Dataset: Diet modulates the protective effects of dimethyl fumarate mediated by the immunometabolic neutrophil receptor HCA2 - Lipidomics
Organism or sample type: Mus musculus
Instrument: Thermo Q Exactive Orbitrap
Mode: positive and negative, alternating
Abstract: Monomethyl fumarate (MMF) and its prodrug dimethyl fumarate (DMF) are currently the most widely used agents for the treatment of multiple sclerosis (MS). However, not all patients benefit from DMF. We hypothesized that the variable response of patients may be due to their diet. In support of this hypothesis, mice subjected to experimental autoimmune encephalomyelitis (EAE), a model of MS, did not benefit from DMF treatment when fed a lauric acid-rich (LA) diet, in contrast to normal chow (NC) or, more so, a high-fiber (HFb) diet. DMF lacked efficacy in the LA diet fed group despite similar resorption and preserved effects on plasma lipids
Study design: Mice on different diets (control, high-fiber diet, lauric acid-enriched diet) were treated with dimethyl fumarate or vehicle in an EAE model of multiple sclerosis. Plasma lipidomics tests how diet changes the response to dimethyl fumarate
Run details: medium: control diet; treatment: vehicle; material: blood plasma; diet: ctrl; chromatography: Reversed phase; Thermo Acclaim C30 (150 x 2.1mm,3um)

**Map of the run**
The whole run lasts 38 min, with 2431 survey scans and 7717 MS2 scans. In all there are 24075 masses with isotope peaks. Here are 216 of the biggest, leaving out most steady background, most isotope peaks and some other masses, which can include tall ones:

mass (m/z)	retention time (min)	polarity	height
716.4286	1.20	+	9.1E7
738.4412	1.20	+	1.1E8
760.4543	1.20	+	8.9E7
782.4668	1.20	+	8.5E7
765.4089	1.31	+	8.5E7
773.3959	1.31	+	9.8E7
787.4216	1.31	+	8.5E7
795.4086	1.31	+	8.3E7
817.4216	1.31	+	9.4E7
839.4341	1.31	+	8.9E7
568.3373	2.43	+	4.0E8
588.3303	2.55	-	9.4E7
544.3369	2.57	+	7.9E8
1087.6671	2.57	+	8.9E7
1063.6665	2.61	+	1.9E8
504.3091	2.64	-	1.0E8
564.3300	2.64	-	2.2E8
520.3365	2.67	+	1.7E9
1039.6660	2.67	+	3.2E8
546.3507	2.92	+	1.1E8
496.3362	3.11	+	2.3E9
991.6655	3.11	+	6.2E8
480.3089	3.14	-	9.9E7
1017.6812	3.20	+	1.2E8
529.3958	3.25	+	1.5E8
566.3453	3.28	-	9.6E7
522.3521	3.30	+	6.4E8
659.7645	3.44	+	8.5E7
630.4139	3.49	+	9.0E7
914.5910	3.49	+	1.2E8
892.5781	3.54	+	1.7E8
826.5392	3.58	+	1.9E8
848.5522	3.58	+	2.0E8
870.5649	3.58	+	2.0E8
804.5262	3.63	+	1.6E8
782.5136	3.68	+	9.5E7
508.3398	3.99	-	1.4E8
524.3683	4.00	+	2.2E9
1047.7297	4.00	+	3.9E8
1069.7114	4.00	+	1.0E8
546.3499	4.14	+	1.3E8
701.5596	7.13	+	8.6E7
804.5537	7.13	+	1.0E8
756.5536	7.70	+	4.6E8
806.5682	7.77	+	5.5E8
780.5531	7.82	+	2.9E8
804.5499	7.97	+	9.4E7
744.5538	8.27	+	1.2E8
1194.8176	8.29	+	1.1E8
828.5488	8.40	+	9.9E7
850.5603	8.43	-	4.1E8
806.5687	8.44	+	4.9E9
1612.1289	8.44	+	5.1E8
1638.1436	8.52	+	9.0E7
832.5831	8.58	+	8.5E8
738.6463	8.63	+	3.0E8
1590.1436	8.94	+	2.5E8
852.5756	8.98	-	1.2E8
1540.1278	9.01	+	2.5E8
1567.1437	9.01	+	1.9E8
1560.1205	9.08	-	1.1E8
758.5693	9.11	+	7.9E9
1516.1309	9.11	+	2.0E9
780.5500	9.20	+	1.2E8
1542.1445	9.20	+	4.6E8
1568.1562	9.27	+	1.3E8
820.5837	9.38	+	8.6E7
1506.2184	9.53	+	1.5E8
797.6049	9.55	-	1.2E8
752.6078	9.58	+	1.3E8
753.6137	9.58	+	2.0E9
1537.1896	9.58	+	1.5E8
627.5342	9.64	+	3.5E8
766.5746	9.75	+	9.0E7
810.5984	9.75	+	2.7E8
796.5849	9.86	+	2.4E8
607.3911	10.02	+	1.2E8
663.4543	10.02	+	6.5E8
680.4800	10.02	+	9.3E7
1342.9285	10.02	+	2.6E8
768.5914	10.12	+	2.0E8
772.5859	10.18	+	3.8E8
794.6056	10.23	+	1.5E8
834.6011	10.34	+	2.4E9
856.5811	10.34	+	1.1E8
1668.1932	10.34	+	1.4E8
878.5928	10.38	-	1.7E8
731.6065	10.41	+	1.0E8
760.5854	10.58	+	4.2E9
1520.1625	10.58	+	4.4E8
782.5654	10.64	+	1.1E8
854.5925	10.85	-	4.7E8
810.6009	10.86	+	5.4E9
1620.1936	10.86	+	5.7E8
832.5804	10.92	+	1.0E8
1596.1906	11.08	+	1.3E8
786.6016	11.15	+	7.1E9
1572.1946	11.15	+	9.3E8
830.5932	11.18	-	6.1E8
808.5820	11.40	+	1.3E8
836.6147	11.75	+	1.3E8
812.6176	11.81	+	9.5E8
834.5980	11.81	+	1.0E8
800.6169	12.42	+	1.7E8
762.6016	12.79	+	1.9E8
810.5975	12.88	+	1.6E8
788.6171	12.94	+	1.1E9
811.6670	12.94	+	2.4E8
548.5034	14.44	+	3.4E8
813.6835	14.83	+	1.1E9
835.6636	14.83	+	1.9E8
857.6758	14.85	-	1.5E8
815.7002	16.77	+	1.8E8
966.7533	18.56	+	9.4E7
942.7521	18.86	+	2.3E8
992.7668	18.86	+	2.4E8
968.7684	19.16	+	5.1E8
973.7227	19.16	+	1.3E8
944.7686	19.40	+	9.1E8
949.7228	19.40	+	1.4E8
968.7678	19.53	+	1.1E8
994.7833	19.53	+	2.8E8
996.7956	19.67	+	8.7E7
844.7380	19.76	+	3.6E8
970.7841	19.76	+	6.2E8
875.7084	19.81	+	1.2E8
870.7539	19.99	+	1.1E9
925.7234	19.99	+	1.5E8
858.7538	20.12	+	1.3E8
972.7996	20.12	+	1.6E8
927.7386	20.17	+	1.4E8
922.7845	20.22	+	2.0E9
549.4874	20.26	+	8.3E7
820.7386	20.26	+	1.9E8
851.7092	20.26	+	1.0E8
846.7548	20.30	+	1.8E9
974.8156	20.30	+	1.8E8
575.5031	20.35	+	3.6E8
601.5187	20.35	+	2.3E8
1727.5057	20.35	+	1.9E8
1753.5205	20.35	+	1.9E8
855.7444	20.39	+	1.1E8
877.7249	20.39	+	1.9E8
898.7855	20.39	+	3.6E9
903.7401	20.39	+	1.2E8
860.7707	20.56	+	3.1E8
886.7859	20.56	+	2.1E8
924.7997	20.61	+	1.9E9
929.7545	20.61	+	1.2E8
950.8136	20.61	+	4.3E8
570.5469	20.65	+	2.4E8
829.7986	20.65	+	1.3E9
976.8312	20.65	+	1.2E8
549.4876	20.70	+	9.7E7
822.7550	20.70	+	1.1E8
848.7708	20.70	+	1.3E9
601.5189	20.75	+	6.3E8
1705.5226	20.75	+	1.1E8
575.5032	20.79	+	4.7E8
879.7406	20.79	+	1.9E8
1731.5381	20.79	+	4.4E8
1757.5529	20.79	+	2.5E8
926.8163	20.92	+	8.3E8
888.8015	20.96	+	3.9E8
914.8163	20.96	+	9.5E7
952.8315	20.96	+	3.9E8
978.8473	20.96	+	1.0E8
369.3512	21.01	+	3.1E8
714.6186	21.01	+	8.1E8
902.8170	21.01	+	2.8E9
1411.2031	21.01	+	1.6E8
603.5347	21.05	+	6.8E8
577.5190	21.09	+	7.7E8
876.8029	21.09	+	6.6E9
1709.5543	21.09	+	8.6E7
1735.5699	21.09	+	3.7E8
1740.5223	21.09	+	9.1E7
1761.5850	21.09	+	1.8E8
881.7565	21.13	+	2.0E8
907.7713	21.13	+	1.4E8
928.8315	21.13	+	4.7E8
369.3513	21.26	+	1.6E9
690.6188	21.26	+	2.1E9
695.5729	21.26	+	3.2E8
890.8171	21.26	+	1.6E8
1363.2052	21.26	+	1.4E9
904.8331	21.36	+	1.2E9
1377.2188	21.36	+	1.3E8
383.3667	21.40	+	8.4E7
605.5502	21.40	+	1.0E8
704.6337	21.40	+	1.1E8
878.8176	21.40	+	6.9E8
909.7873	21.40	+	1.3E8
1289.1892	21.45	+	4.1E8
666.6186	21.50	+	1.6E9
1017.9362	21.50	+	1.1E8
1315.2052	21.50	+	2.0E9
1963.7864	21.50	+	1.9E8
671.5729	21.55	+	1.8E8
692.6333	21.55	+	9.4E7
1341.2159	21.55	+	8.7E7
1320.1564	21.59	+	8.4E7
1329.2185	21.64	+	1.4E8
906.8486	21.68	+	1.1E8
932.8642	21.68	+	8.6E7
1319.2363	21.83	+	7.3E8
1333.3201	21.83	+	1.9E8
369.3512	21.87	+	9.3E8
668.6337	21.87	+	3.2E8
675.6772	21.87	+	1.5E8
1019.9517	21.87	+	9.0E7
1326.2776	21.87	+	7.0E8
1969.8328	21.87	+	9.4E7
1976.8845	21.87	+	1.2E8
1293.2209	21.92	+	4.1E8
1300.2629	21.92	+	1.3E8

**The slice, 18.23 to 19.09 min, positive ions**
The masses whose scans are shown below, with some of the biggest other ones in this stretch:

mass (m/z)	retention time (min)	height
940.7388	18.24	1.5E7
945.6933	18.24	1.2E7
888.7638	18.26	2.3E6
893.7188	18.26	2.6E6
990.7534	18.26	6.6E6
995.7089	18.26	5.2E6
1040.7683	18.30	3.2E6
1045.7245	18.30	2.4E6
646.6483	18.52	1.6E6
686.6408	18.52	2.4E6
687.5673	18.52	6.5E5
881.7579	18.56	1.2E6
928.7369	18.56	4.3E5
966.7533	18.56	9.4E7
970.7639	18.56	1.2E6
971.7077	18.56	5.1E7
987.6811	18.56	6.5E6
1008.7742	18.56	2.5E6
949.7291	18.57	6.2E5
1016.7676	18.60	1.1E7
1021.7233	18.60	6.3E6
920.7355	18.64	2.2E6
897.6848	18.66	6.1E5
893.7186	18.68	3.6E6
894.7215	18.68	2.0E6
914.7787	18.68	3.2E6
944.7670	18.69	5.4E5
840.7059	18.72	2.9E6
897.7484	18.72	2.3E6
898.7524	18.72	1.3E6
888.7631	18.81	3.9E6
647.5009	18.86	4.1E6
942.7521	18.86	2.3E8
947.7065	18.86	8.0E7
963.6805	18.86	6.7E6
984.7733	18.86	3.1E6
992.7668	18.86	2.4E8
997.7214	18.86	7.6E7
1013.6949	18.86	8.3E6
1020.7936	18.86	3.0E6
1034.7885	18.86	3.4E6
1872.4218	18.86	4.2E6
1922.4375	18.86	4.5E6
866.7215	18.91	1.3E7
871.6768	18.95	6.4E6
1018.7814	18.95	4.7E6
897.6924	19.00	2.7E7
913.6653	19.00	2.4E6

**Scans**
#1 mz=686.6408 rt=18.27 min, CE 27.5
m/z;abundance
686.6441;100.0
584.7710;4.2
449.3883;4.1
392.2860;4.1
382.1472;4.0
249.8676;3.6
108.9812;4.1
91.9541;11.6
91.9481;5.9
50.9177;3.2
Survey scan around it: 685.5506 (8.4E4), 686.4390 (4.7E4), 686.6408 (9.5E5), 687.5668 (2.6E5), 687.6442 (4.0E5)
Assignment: Reads as inorganic or metal-containing ion.

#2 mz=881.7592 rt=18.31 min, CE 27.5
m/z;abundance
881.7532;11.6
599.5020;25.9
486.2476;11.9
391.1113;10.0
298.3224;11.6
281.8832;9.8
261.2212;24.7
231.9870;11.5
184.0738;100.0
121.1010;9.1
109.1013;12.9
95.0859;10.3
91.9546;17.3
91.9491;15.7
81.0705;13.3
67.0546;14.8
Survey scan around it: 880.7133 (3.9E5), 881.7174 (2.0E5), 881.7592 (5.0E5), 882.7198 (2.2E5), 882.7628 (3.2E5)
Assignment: Small ions: 109.1013 C8H13+, 95.0859 C7H11+, 81.0705 C6H9+, 67.0546 C5H7+. No confident formula. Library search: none.

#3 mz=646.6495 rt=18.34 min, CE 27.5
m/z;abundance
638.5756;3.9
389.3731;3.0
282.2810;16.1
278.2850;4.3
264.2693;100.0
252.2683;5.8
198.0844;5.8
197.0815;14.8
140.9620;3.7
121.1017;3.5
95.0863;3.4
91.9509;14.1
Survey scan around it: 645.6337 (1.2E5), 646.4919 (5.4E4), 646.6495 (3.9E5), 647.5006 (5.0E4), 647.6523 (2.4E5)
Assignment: Level 3: Cer 18:1;O2/25:0 | C43H85NO3 | [M+H-H2O]+.
Assigned peaks:
282.2810 C18H36NO+
278.2850 C19H36N+
264.2693 C18H34N+
252.2683 C17H34N+

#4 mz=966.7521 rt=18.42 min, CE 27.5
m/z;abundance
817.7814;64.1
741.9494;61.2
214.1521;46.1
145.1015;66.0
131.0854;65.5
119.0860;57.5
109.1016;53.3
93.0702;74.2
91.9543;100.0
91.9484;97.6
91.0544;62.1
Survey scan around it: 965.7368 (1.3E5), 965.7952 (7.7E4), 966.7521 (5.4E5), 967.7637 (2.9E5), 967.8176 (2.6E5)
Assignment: Tentative composition C63H100NO6+.
Assigned peaks:
145.1015 C11H13+
131.0854 C10H11+
119.0860 C9H11+
109.1016 C8H13+
93.0702 C7H9+
91.0544 C7H7+

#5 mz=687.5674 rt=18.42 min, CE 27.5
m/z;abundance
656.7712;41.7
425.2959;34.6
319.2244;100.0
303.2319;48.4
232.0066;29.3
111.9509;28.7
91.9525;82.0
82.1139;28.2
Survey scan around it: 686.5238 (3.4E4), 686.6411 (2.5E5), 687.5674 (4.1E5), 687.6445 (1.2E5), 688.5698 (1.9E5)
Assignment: Tentative composition C45H76NaO3+. A better scan would help confirm this.

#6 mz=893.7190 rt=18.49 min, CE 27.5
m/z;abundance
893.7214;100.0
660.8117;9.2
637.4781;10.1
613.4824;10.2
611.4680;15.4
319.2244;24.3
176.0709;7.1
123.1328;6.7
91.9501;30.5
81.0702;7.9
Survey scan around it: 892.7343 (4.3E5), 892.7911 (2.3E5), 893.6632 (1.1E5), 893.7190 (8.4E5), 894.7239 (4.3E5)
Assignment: Ion formula C55H98NaO7+; adduct and structure open. Likely class: Glycerolipids.
Assigned peaks:
893.7214 C55H98NaO7+ (precursor)
637.4781 C39H66NaO5+
319.2244 C18H32NaO3+
81.0702 C6H9+

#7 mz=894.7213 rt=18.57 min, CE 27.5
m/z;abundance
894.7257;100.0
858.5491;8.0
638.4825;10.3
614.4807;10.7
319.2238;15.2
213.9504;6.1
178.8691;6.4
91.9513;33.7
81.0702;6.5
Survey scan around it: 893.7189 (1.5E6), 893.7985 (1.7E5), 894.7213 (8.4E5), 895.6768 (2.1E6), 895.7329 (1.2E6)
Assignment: Tentative composition C55H98NaO7+. The selected precursor is its M+1 isotope peak.

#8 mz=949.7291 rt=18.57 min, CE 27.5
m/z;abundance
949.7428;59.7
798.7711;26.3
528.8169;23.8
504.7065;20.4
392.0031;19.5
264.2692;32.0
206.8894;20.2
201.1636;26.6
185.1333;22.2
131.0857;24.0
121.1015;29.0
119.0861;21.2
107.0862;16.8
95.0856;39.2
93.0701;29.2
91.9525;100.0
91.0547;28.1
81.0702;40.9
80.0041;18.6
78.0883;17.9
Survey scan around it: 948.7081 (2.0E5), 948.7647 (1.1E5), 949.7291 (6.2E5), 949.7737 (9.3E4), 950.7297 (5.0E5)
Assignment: Small ions: 131.0857 C10H11+, 121.1015 C9H13+, 119.0861 C9H11+, 107.0862 C8H11+, 95.0856 C7H11+, 93.0701 C7H9+, 91.0547 C7H7+, 81.0702 C6H9+. No confident formula. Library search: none.

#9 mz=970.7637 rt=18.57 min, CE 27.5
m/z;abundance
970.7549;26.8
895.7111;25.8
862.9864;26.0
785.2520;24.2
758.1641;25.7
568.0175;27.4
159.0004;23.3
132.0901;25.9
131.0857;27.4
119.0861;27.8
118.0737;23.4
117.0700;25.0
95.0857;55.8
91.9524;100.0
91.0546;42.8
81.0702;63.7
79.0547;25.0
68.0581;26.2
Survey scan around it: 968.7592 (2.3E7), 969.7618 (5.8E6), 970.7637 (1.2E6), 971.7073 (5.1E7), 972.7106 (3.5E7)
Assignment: Small ions: 131.0857 C10H11+, 119.0861 C9H11+, 117.0700 C9H9+, 95.0857 C7H11+, 91.0546 C7H7+, 81.0702 C6H9+, 79.0547 C6H7+. No confident formula. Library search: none.

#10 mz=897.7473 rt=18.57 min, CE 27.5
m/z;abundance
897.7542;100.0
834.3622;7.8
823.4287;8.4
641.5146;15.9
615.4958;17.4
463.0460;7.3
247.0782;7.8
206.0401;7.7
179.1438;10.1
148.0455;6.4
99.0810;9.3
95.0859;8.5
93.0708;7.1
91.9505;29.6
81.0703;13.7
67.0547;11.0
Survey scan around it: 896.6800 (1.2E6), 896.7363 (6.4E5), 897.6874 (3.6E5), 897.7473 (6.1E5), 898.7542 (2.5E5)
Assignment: Ion formula C55H102NaO7+; adduct and structure open. A better scan would help confirm this.
Assigned peaks:
897.7542 C55H102NaO7+ (precursor)
641.5146 C39H70NaO5+
179.1438 C12H19O+
99.0810 C6H11O+
95.0859 C7H11+
93.0708 C7H9+
81.0703 C6H9+
67.0547 C5H7+

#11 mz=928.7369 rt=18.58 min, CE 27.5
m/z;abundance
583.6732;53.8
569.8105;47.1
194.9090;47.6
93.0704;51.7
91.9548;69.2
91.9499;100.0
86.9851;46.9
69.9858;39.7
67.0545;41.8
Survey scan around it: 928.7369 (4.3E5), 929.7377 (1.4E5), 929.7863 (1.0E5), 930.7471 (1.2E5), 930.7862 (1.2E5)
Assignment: Tentative composition C60H98NO6+. Much of the strong signal is not assigned to this ion.

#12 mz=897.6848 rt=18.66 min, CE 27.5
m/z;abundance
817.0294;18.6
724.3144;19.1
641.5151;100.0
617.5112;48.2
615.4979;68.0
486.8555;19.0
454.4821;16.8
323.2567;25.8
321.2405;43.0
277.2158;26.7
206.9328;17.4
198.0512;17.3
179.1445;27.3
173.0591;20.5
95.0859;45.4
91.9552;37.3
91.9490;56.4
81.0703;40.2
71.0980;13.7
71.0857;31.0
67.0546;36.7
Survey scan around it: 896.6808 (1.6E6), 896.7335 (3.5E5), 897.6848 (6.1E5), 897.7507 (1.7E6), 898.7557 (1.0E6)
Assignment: Small ions: 95.0859 C7H11+, 81.0703 C6H9+, 71.0857 C5H11+, 67.0546 C5H7+. No confident formula. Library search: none. The spectrum may be mixed.

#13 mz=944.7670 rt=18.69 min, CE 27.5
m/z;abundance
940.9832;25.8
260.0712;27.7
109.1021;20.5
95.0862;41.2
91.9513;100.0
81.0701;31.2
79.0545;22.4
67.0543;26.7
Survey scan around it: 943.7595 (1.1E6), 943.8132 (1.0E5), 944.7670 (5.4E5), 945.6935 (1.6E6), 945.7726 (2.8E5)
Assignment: Small ions: 109.1021 C8H13+, 95.0862 C7H11+, 81.0701 C6H9+, 79.0545 C6H7+, 67.0543 C5H7+. No confident formula. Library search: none.

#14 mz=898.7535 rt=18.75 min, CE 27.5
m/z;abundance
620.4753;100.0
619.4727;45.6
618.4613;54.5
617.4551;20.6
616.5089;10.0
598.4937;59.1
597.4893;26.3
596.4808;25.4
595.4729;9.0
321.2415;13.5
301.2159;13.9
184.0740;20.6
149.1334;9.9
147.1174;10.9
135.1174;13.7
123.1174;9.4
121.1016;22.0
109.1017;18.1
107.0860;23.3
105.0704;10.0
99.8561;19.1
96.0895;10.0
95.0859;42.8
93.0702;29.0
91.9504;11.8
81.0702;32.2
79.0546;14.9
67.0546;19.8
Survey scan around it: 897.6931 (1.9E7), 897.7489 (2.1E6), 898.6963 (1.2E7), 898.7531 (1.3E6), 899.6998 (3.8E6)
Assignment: Tentative composition C55H102NaO7+. The selected precursor is its M+1 isotope peak. The spectrum may be mixed.

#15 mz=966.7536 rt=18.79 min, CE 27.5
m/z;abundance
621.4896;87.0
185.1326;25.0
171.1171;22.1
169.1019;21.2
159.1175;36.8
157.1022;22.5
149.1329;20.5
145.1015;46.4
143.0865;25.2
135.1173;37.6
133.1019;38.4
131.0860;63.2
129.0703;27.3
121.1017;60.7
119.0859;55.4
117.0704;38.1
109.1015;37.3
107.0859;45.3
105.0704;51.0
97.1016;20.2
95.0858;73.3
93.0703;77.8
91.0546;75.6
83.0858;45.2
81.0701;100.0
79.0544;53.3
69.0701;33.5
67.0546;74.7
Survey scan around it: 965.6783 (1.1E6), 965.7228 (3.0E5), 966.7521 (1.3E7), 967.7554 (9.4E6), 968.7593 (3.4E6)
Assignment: Lipid: TG 60:13 (C63H96O6, [M+NH4]+). Sum composition; the individual chains are not resolved.
Assigned peaks:
621.4896 C41H65O4+
185.1326 C14H17+
171.1171 C13H15+
169.1019 C13H13+
159.1175 C12H15+
157.1022 C12H13+
149.1329 C11H17+
145.1015 C11H13+
143.0865 C11H11+
135.1173 C10H15+
133.1019 C10H13+
131.0860 C10H11+
129.0703 C10H9+
121.1017 C9H13+
119.0859 C9H11+
117.0704 C9H9+
109.1015 C8H13+
107.0859 C8H11+
105.0704 C8H9+
97.1016 C7H13+
95.0858 C7H11+
93.0703 C7H9+
91.0546 C7H7+
83.0858 C6H11+
81.0701 C6H9+
79.0544 C6H7+
69.0701 C5H9+
67.0546 C5H7+

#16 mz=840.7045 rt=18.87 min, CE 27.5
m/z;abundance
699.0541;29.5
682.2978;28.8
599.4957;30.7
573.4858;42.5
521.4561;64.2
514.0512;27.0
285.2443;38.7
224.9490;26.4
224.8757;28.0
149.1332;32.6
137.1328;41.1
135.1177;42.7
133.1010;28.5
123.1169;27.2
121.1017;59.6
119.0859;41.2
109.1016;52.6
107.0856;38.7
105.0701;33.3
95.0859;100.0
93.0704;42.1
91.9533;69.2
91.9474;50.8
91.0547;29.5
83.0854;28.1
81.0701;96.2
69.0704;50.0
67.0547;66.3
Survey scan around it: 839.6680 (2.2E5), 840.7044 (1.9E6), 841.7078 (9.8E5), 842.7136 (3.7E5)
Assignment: Tentative composition C53H94NO6+.
Assigned peaks:
573.4858 C37H65O4+
521.4561 C33H61O4+
285.2443 C17H33O3+
149.1332 C11H17+
137.1328 C10H17+
135.1177 C10H15+
133.1010 C10H13+
123.1169 C9H15+
121.1017 C9H13+
119.0859 C9H11+
109.1016 C8H13+
107.0856 C8H11+
105.0701 C8H9+
95.0859 C7H11+
93.0704 C7H9+
91.0547 C7H7+
83.0854 C6H11+
81.0701 C6H9+
69.0704 C5H9+
67.0547 C5H7+

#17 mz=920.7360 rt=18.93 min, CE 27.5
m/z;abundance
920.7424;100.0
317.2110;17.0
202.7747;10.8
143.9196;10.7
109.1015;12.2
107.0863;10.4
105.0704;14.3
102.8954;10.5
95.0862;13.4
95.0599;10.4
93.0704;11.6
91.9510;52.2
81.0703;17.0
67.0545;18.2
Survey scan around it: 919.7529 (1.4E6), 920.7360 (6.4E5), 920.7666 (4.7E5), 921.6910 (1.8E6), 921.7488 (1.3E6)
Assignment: Tentative composition C57H100NaO7+. The selected precursor is its M+1 isotope peak.

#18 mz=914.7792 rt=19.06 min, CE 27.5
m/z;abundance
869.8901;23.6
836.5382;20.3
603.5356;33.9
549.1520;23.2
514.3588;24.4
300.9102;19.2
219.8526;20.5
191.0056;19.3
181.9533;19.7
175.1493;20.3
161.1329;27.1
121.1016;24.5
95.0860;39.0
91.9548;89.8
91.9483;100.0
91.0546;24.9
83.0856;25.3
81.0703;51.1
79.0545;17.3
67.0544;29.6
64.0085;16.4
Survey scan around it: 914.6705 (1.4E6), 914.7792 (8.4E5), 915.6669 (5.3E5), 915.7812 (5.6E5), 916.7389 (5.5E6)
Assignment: Tentative composition C57H104NO7+. The call may need more than this one scan. Much of the strong signal is not assigned to this ion. The spectrum may be mixed.

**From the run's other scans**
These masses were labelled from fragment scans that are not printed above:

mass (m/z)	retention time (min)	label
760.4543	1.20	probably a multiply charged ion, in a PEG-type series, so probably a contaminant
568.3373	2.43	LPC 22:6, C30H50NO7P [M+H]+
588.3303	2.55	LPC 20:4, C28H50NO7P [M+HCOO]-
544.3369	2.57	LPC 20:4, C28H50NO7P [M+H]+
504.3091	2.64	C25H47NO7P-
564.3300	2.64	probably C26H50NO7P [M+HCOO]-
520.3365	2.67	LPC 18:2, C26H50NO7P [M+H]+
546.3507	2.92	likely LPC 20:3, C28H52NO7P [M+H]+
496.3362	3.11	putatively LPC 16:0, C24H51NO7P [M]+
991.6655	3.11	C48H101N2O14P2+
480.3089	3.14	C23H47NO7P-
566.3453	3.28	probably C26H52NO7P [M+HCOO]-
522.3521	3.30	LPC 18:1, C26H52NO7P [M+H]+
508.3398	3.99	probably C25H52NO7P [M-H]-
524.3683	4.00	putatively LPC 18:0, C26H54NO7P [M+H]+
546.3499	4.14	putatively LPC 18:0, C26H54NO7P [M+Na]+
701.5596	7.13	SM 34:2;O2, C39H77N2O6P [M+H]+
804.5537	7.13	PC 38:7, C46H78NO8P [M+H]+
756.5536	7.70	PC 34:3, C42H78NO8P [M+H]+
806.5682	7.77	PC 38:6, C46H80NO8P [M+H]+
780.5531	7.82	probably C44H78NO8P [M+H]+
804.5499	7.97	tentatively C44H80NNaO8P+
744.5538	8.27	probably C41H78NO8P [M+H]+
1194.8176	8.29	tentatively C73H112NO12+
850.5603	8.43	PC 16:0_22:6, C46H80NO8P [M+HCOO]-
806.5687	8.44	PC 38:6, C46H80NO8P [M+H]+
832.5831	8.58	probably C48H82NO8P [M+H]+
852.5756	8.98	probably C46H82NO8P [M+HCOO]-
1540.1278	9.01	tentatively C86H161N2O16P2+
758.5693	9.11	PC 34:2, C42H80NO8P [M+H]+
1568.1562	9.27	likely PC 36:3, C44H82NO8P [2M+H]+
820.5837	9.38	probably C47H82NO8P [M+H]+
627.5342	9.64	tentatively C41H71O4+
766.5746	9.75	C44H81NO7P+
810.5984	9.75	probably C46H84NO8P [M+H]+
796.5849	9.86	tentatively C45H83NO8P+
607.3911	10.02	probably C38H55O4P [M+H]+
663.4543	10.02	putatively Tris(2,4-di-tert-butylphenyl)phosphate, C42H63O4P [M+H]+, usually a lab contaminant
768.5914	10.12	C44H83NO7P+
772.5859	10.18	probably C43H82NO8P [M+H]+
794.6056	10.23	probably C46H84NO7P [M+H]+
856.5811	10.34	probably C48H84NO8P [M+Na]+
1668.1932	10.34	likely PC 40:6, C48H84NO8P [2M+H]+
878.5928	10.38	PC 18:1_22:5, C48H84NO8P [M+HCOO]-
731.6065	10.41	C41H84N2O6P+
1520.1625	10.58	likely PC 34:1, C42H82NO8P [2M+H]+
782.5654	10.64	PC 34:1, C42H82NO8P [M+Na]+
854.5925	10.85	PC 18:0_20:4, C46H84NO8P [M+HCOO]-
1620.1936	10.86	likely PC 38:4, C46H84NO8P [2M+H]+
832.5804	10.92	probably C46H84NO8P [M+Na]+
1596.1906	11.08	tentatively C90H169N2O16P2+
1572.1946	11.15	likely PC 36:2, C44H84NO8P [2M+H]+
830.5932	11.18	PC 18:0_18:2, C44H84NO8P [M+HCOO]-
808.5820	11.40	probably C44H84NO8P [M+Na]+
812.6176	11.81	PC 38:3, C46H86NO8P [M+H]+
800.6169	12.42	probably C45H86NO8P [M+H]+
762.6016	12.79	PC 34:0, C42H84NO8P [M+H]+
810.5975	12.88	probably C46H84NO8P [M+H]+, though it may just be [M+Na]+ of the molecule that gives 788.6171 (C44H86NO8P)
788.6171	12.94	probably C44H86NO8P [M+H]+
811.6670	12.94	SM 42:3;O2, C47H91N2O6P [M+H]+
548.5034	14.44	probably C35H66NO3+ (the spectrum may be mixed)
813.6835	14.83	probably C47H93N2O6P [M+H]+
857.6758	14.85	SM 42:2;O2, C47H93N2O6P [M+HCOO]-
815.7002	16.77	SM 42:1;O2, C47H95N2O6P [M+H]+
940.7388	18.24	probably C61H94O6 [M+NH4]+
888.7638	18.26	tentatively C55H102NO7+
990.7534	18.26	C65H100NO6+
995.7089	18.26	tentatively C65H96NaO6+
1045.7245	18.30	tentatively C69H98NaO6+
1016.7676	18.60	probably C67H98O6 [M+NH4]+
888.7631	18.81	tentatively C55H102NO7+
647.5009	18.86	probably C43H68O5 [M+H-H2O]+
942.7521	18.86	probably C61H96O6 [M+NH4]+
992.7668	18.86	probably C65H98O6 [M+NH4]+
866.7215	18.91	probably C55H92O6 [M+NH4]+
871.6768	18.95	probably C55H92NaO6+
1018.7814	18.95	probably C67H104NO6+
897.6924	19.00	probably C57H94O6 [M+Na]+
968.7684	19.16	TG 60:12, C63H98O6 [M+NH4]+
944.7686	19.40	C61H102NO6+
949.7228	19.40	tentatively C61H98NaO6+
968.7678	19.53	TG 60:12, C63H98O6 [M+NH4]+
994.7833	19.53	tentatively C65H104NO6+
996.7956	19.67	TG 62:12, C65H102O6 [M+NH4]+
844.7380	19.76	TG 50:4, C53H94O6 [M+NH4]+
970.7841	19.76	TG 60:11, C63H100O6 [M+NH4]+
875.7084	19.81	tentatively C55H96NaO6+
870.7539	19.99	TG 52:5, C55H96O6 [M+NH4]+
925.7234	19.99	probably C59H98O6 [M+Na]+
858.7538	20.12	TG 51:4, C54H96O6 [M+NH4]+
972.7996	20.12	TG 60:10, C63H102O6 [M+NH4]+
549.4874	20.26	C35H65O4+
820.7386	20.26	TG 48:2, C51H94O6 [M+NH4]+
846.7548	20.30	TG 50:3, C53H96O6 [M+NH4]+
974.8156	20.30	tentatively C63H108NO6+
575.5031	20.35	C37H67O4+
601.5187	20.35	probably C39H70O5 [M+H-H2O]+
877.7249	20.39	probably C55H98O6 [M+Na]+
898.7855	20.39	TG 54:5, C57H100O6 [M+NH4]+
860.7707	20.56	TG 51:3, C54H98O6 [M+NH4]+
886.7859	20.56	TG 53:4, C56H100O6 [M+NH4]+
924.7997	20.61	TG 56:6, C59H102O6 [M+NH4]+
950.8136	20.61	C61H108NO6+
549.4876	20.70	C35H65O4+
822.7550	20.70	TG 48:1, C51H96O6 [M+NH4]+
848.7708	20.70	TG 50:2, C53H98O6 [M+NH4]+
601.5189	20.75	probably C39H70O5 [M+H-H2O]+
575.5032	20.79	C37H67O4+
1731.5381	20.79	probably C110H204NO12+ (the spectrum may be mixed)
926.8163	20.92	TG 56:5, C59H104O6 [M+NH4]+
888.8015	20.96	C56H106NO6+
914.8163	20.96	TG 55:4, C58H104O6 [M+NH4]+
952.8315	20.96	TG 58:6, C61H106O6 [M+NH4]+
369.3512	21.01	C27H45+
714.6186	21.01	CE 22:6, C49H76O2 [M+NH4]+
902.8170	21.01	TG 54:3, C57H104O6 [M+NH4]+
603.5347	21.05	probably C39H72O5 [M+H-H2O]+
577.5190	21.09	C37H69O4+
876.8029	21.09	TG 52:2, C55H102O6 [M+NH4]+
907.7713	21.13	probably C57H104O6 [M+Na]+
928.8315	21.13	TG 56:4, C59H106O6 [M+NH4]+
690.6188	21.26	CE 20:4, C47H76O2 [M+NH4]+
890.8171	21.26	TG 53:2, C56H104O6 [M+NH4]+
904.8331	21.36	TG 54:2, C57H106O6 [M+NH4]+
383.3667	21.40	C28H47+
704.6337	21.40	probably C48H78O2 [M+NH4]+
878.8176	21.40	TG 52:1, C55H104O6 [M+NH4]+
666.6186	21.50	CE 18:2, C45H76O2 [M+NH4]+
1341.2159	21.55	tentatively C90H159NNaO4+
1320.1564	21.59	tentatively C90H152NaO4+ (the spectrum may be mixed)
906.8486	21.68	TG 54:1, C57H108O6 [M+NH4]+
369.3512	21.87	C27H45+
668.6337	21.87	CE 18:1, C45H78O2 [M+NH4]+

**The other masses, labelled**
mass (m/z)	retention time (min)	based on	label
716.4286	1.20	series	likely an ethoxylated polymer, in a series with steps of C2H4O
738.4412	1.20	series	likely an ethoxylated polymer, in a series with steps of C2H4O
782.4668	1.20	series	likely an ethoxylated polymer, in a series with steps of C2H4O
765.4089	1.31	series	likely an ethoxylated polymer, in a series with steps of C2H4O
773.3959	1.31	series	likely an ethoxylated polymer, in a series with steps of C2H4O
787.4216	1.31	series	likely an ethoxylated polymer, in a series with steps of C2H4O
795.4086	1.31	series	likely an ethoxylated polymer, in a series with steps of C2H4O
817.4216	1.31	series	likely an ethoxylated polymer, in a series with steps of C2H4O
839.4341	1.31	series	likely an ethoxylated polymer, in a series with steps of C2H4O
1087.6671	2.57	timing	probably [2M+H]+ of the molecule that gives 544.3369 (LPC 20:4)
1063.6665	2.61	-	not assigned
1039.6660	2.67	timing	probably [2M+H]+ of the molecule that gives 520.3365 (LPC 18:2)
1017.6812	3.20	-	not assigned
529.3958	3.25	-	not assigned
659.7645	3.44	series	likely an ethoxylated polymer, in a series with steps of C2H4O
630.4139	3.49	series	likely an ethoxylated polymer, in a series with steps of C2H4O
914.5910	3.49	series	likely an ethoxylated polymer, in a series with steps of C2H4O
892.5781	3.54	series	likely an ethoxylated polymer, in a series with steps of C2H4O
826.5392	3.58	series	likely an ethoxylated polymer, in a series with steps of C2H4O
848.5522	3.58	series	likely an ethoxylated polymer, in a series with steps of C2H4O
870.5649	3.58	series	likely an ethoxylated polymer, in a series with steps of C2H4O
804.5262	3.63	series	likely an ethoxylated polymer, in a series with steps of C2H4O
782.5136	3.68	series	likely an ethoxylated polymer, in a series with steps of C2H4O
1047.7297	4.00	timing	probably [2M+H]+ of the molecule that gives 524.3683 (putatively LPC 18:0)
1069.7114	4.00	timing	probably [2M+Na]+ of the molecule that gives 524.3683 (putatively LPC 18:0)
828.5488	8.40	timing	probably [M+Na]+ of the molecule that gives 806.5687 (PC 38:6)
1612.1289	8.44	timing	probably [2M+H]+ of the molecule that gives 806.5687 (PC 38:6)
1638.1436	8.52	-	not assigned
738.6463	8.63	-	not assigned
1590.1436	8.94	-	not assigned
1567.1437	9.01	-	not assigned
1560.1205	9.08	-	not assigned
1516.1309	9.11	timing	probably [2M+H]+ of the molecule that gives 758.5693 (PC 34:2)
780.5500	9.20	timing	probably [M+Na]+ of the molecule that gives 758.5693 (PC 34:2)
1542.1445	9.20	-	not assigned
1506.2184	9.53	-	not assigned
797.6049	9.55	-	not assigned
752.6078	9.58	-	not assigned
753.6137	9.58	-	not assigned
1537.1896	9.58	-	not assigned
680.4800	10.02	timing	probably [M+NH4]+ of the molecule that gives 663.4543 (putatively Tris(2,4-di-tert-butylphenyl)phosphate), usually a lab contaminant
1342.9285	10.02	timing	probably [2M+NH4]+ of the molecule that gives 663.4543 (putatively Tris(2,4-di-tert-butylphenyl)phosphate), usually a lab contaminant
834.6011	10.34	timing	probably [M+H]+ of the molecule that gives 1668.1932 (likely PC 40:6)
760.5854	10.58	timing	probably [M+H]+ of the molecule that gives 782.5654 (PC 34:1)
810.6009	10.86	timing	probably [M+H]+ of the molecule that gives 1620.1936 (likely PC 38:4)
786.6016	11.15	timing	probably [M+H]+ of the molecule that gives 1572.1946 (likely PC 36:2)
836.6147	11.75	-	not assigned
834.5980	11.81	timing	probably [M+Na]+ of the molecule that gives 812.6176 (PC 38:3)
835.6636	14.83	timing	probably [M+Na]+ of the molecule that gives 813.6835 (C47H93N2O6P)
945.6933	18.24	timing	probably [M+Na]+ of the molecule that gives 940.7388 (C61H94O6)
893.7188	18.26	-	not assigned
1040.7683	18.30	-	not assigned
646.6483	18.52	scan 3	Cer 18:1;O2/25:0, C43H85NO3 [M+H-H2O]+
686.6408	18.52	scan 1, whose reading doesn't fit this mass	not assigned
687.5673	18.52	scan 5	tentatively C45H76NaO3+
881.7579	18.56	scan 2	not assigned
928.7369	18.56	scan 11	tentatively C60H98NO6+ (the spectrum may be mixed)
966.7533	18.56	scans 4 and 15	TG 60:13, C63H96O6 [M+NH4]+
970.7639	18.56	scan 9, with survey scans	probably an isotope peak of 966.7533
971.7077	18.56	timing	probably [M+Na]+ of the molecule that gives 966.7533 (TG 60:13)
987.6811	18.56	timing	probably [M+K]+ of the molecule that gives 966.7533 (TG 60:13)
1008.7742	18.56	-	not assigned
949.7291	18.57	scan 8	not assigned
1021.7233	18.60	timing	probably [M+Na]+ of the molecule that gives 1016.7676 (C67H98O6)
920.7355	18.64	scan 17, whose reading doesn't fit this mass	not assigned
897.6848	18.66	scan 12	not assigned
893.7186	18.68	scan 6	C55H98NaO7+
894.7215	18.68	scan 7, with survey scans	probably an isotope peak of 893.7186
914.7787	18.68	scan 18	tentatively C57H104NO7+ (the spectrum may be mixed)
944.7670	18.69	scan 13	not assigned
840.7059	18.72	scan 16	tentatively C53H94NO6+
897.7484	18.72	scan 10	probably C55H102NaO7+
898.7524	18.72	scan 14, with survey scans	probably an isotope peak of 897.7484
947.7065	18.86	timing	probably [M+Na]+ of the molecule that gives 942.7521 (C61H96O6)
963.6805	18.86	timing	probably [M+K]+ of the molecule that gives 942.7521 (C61H96O6)
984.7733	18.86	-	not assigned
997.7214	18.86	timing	probably [M+Na]+ of the molecule that gives 992.7668 (C65H98O6)
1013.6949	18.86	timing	probably [M+K]+ of the molecule that gives 992.7668 (C65H98O6)
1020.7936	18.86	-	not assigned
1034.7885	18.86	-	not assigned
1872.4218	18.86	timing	probably [2M+Na]+ of the molecule that gives 942.7521 (C61H96O6)
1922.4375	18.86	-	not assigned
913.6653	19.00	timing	probably [M+K]+ of the molecule that gives 897.6924 (C57H94O6)
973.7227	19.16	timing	probably [M+Na]+ of the molecule that gives 968.7684 (TG 60:12)
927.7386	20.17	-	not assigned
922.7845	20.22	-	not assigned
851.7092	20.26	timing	probably [M+Na]+ of the molecule that gives 846.7548 (TG 50:3)
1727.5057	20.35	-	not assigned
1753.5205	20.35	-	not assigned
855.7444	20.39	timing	probably [M+H]+ of the molecule that gives 877.7249 (C55H98O6)
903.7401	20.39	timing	probably [M+Na]+ of the molecule that gives 898.7855 (TG 54:5)
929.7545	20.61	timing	probably [M+Na]+ of the molecule that gives 924.7997 (TG 56:6)
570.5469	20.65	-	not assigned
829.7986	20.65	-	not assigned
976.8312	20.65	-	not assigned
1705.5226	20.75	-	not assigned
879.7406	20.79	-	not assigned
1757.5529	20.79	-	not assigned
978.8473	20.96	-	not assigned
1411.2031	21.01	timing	probably [2M+NH4]+ of the molecule that gives 714.6186 (CE 22:6)
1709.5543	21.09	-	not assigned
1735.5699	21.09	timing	probably [2M+NH4]+ of the molecule that gives 876.8029 (TG 52:2)
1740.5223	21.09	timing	probably [2M+Na]+ of the molecule that gives 876.8029 (TG 52:2)
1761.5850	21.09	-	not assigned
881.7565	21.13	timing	probably [M+Na]+ of the molecule that gives 876.8029 (TG 52:2)
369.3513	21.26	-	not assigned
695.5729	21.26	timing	probably [M+Na]+ of the molecule that gives 690.6188 (CE 20:4)
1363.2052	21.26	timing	probably [2M+NH4]+ of the molecule that gives 690.6188 (CE 20:4)
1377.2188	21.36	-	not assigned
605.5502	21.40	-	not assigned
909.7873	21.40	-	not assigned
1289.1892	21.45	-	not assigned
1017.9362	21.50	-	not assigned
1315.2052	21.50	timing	probably [2M+NH4]+ of the molecule that gives 666.6186 (CE 18:2)
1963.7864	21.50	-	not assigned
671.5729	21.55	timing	probably [M+Na]+ of the molecule that gives 666.6186 (CE 18:2)
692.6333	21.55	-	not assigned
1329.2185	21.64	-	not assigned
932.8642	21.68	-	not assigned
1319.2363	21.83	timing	probably [2M+NH4]+ of the molecule that gives 668.6337 (CE 18:1)
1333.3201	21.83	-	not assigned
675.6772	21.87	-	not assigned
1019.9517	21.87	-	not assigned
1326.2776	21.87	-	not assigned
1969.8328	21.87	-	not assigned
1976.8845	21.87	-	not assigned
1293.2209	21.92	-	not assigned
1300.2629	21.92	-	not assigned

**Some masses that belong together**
- At 2.57 min, 2 masses probably come from one molecule, LPC 20:4 (C28H50NO7P): 544.3369 [M+H]+ and 1087.6671 [2M+H]+.
- At 2.67 min, 2 masses probably come from one molecule, LPC 18:2 (C26H50NO7P): 520.3365 [M+H]+ and 1039.6660 [2M+H]+.
- At 4.00 min, 3 masses probably come from one molecule, putatively LPC 18:0 (C26H54NO7P): 524.3683 [M+H]+, 1047.7297 [2M+H]+ and 1069.7114 [2M+Na]+.
- At 8.44 min, 3 masses probably come from one molecule, PC 38:6 (C46H80NO8P): 806.5687 [M+H]+, 828.5488 [M+Na]+ and 1612.1289 [2M+H]+.
- At 9.11 min, 3 masses probably come from one molecule, PC 34:2 (C42H80NO8P): 758.5693 [M+H]+, 780.5500 [M+Na]+ and 1516.1309 [2M+H]+.
- At 10.02 min, 3 masses probably come from one molecule, putatively Tris(2,4-di-tert-butylphenyl)phosphate (C42H63O4P), usually a lab contaminant: 663.4543 [M+H]+, 680.4800 [M+NH4]+ and 1342.9285 [2M+NH4]+.
- At 10.34 min, 2 masses probably come from one molecule, likely PC 40:6 (C48H84NO8P): 1668.1932 [2M+H]+ and 834.6011 [M+H]+.
- At 10.64 min, 2 masses probably come from one molecule, PC 34:1 (C42H82NO8P): 782.5654 [M+Na]+ and 760.5854 [M+H]+.
- At 10.86 min, 2 masses probably come from one molecule, likely PC 38:4 (C46H84NO8P): 1620.1936 [2M+H]+ and 810.6009 [M+H]+.
- At 11.15 min, 2 masses probably come from one molecule, likely PC 36:2 (C44H84NO8P): 1572.1946 [2M+H]+ and 786.6016 [M+H]+.
- At 11.81 min, 2 masses probably come from one molecule, PC 38:3 (C46H86NO8P): 812.6176 [M+H]+ and 834.5980 [M+Na]+.
- At 14.83 min, 2 masses probably come from one molecule, C47H93N2O6P: 813.6835 [M+H]+ and 835.6636 [M+Na]+.
- At 18.24 min, 2 masses probably come from one molecule, C61H94O6: 940.7388 [M+NH4]+ and 945.6933 [M+Na]+.
- At 18.56 min, 3 masses probably come from one molecule, TG 60:13 (C63H96O6): 966.7533 [M+NH4]+, 971.7077 [M+Na]+ and 987.6811 [M+K]+.
- At 18.60 min, 2 masses probably come from one molecule, C67H98O6: 1016.7676 [M+NH4]+ and 1021.7233 [M+Na]+.
- At 18.86 min, 3 masses probably come from one molecule, C65H98O6: 992.7668 [M+NH4]+, 997.7214 [M+Na]+ and 1013.6949 [M+K]+.
- At 18.86 min, 4 masses probably come from one molecule, C61H96O6: 942.7521 [M+NH4]+, 947.7065 [M+Na]+, 963.6805 [M+K]+ and 1872.4218 [2M+Na]+.
- At 19.00 min, 2 masses probably come from one molecule, C57H94O6: 897.6924 [M+Na]+ and 913.6653 [M+K]+.
- At 19.16 min, 2 masses probably come from one molecule, TG 60:12 (C63H98O6): 968.7684 [M+NH4]+ and 973.7227 [M+Na]+.
- At 20.30 min, 2 masses probably come from one molecule, TG 50:3 (C53H96O6): 846.7548 [M+NH4]+ and 851.7092 [M+Na]+.
- At 20.39 min, 2 masses probably come from one molecule, TG 54:5 (C57H100O6): 898.7855 [M+NH4]+ and 903.7401 [M+Na]+.
- At 20.39 min, 2 masses probably come from one molecule, C55H98O6: 877.7249 [M+Na]+ and 855.7444 [M+H]+.
- At 20.61 min, 2 masses probably come from one molecule, TG 56:6 (C59H102O6): 924.7997 [M+NH4]+ and 929.7545 [M+Na]+.
- At 21.01 min, 2 masses probably come from one molecule, CE 22:6 (C49H76O2): 714.6186 [M+NH4]+ and 1411.2031 [2M+NH4]+.
- At 21.09 min, 4 masses probably come from one molecule, TG 52:2 (C55H102O6): 876.8029 [M+NH4]+, 881.7565 [M+Na]+, 1740.5223 [2M+Na]+ and 1735.5699 [2M+NH4]+.
- At 21.26 min, 3 masses probably come from one molecule, CE 20:4 (C47H76O2): 690.6188 [M+NH4]+, 695.5729 [M+Na]+ and 1363.2052 [2M+NH4]+.
- At 21.50 min, 3 masses probably come from one molecule, CE 18:2 (C45H76O2): 666.6186 [M+NH4]+, 671.5729 [M+Na]+ and 1315.2052 [2M+NH4]+.
- At 21.87 min, 2 masses probably come from one molecule, CE 18:1 (C45H78O2): 668.6337 [M+NH4]+ and 1319.2363 [2M+NH4]+.